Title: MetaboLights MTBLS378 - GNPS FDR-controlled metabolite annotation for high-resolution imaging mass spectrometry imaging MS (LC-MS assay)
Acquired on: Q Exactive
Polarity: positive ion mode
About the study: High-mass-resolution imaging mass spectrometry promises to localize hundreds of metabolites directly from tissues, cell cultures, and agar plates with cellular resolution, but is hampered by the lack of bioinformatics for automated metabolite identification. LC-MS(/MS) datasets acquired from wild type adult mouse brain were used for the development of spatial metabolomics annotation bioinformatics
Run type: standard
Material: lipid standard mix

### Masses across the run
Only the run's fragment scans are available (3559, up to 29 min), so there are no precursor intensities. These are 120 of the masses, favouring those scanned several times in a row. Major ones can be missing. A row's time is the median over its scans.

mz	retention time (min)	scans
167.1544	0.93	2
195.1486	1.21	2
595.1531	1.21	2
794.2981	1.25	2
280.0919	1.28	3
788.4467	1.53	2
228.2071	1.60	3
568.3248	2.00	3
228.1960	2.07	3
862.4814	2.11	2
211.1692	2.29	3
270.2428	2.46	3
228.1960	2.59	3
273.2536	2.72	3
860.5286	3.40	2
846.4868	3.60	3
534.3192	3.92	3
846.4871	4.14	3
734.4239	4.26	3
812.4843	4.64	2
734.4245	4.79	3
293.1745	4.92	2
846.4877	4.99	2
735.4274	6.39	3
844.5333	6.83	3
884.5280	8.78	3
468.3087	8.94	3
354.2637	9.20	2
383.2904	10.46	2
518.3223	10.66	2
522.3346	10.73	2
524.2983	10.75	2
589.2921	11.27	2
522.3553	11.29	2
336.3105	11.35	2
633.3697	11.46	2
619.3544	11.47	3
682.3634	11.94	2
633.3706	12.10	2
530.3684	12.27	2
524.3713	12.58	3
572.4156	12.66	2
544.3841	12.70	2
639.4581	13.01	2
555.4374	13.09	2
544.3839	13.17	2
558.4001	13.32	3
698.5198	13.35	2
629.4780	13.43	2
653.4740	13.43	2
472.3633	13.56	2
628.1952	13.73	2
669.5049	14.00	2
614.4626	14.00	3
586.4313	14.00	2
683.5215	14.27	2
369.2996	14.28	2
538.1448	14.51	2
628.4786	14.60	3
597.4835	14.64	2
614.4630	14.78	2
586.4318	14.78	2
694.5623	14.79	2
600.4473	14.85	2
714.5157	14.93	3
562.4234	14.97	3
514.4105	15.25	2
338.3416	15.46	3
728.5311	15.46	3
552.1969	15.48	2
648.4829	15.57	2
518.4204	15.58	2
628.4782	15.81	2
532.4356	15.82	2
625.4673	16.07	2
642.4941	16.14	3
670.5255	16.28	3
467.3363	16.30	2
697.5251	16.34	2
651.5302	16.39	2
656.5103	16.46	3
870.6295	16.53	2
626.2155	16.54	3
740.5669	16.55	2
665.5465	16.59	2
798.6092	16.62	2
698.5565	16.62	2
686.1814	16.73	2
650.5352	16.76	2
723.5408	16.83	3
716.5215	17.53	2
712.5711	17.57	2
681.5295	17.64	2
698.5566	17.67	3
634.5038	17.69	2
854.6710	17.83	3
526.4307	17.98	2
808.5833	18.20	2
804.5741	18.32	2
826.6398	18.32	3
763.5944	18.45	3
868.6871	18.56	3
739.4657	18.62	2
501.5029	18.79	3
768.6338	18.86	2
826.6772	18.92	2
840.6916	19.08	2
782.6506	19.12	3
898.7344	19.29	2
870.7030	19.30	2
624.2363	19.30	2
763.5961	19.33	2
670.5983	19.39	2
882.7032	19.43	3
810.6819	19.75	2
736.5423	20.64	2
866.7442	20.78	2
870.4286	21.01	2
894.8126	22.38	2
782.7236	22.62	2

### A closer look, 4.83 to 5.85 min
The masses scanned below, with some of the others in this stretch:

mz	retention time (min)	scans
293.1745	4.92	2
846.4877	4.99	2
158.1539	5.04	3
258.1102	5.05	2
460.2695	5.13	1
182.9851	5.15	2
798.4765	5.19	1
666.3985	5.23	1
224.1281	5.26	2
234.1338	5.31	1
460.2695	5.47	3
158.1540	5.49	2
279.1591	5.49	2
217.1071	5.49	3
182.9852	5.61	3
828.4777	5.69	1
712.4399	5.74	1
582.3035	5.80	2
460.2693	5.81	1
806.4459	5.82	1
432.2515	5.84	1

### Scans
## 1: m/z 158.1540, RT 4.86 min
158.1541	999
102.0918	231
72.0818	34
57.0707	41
Ion C9H20NO+, likely [M+H]+ of C9H19NO; structure open. (p = 0.92).
Peaks:
- m/z 57.0707 C4H9+ loss of C5H11NO
- m/z 72.0818 C4H10N+ loss of C5H10O
- m/z 102.0918 C5H12NO+ loss of C4H8
- m/z 158.1541 C9H20NO+ precursor
Ranked candidates for C9H19NO [M+H]+:
- 0.12 N-tert-butyl-2,2-dimethylpropanamide, CC(C)(C)NC(=O)C(C)(C)C
- 0.07 3-(tert-butylamino)pentan-2-one, CCC(NC(C)(C)C)C(C)=O
- 0.04 N,N-dibutylformamide, CCCCN(C=O)CCCC
- 0.77 other

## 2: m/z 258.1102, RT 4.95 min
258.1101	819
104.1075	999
Tentative composition C8H21NO6P+. (p = 0.84). Likely class: Glycerophospholipids.
Peaks:
- m/z 104.1075 C5H14NO+ loss of C3H7O5P
- m/z 258.1101 C8H21NO6P+ precursor

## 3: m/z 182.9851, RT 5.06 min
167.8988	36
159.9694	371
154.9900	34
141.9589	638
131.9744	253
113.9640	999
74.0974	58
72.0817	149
Reads as inorganic or metal-containing ion. (p = 0.80)

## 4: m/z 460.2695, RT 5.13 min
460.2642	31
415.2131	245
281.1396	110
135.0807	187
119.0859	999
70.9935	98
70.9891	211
Precursor loses C2H7N to 415.2131. Fragments with one fitting formula: 135.0807 C9H11O+, 119.0859 C9H11+.

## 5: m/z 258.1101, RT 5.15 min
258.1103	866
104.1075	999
Composition C8H21NO6P+; not identified further. (p = 0.92). Likely class: Glycerophospholipids.
Peaks:
- m/z 104.1075 C5H14NO+ loss of C3H7O5P
- m/z 258.1103 C8H21NO6P+ precursor

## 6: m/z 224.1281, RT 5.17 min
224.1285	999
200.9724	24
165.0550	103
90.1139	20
Tentative composition C12H18NO3+. (p = 0.88).
Peaks:
- m/z 165.0550 C9H9O3+ loss of C3H9N
- m/z 224.1285 C12H18NO3+ precursor

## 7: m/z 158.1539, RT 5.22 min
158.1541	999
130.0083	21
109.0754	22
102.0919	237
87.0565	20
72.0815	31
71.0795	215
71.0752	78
Ion C9H20NO+, likely [M+H]+ of C9H19NO; structure open.

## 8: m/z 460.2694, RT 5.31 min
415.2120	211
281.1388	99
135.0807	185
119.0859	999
Precursor ion composition C26H38NO6+; no structure assigned.
Peaks:
- m/z 119.0859 C9H11+
- m/z 135.0807 C9H11O+
- m/z 281.1388 C15H21O5+ loss of C11H17NO
- m/z 415.2120 C24H31O6+ loss of C2H7N

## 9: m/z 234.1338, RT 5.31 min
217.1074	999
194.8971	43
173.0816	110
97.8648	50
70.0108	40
Composition C10H20NO5+; not identified further. (p = 0.98).
Peaks:
- m/z 173.0816 C8H13O4+ loss of C2H7NO
- m/z 217.1074 C10H17O5+ loss of NH3
Ranked candidates for C10H16O5 [M+NH4]+:
- 0.12 Lactone G (AA-DEG), O=C1CCCCC(=O)OCCOCCO1
- 0.88 other

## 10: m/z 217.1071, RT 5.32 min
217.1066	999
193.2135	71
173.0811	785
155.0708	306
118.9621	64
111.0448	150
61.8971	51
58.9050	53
[M+H]+ of C10H16O5; best candidate, uncertain: Lactone G (AA-DEG), O=C1CCCCC(=O)OCCOCCO1. This scan alone may not settle the call. (p = 0.63).
Peaks:
- m/z 111.0448 C6H7O2+ loss of C4H10O3
- m/z 155.0708 C8H11O3+ loss of C2H6O2
- m/z 173.0811 C8H13O4+ loss of C2H4O
- m/z 217.1066 C10H17O5+ precursor
Ranked candidates:
- 0.63 Lactone G (AA-DEG), O=C1CCCCC(=O)OCCOCCO1 as [M+H]+
- 0.06 bis(2-hydroxyethyl) hexanedioate, O=C(CCCCC(=O)OCCO)OCCO as [M+H-H2O]+
- 0.05 6-[2-(2-hydroxyethoxy)ethoxy]-6-oxohexanoic acid, O=C(O)CCCCC(=O)OCCOCCO as [M+H-H2O]+
- 0.26 other

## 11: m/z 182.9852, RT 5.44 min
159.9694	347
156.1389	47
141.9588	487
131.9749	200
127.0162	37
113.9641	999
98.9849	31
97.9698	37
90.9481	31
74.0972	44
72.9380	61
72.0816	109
Reads as inorganic or metal-containing ion. (p = 0.80)

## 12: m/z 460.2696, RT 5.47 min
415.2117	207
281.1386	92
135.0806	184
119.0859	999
Precursor ion composition C26H38NO6+; no structure assigned.
Peaks:
- m/z 119.0859 C9H11+
- m/z 135.0806 C9H11O+
- m/z 281.1386 C15H21O5+ loss of C11H17NO
- m/z 415.2117 C24H31O6+ loss of C2H7N

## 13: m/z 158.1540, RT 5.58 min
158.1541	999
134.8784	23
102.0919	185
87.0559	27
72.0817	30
Ion C9H20NO+, likely [M+H]+ of C9H19NO; structure open. (p = 0.91).
Peaks:
- m/z 72.0817 C4H10N+ loss of C5H10O
- m/z 102.0919 C5H12NO+ loss of C4H8
- m/z 158.1541 C9H20NO+ precursor

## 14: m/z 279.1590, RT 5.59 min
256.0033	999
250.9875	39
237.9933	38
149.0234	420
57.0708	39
Composition C16H23O4+; not identified further.

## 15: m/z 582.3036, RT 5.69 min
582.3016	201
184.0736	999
Tentative formulas, best first: C31H45NNaO8+, score 0.25.

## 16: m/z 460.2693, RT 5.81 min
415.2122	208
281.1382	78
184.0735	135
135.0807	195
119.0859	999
The ion is best explained as C26H38NO6+.
Peaks:
- m/z 119.0859 C9H11+
- m/z 135.0807 C9H11O+
- m/z 281.1382 C15H21O5+ loss of C11H17NO
- m/z 415.2122 C24H31O6+ loss of C2H7N

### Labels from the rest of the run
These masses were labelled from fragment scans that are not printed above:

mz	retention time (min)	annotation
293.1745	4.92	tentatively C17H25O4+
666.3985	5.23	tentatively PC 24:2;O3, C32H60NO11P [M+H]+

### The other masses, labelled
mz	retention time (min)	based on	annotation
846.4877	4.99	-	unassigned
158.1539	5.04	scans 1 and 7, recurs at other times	probably C9H19NO [M+H]+ (perhaps background, or a peak's tail)
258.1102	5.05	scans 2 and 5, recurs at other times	tentatively C8H21NO6P+ (perhaps background, or a peak's tail)
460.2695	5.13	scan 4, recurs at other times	unassigned (perhaps background, or a peak's tail)
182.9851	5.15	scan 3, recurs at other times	probably an inorganic or metal-containing ion (perhaps background, or a peak's tail)
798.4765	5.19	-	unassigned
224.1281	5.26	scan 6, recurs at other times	tentatively C12H18NO3+ (perhaps background, or a peak's tail)
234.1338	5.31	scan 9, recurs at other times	C10H20NO5+ (perhaps background, or a peak's tail)
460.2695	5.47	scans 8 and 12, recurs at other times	C26H38NO6+ (perhaps background, or a peak's tail)
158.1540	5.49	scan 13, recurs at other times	probably C9H19NO [M+H]+ (perhaps background, or a peak's tail)
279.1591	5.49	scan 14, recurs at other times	probably C16H23O4+ (perhaps background, or a peak's tail)
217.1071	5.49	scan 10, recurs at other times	tentatively Lactone G (AA-DEG), C10H16O5 [M+H]+, usually a lab contaminant (perhaps background, or a peak's tail)
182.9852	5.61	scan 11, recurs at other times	probably an inorganic or metal-containing ion (perhaps background, or a peak's tail)
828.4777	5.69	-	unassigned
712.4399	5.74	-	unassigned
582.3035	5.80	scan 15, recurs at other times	unassigned (perhaps background, or a peak's tail)
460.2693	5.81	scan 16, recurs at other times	C26H38NO6+ (perhaps background, or a peak's tail)
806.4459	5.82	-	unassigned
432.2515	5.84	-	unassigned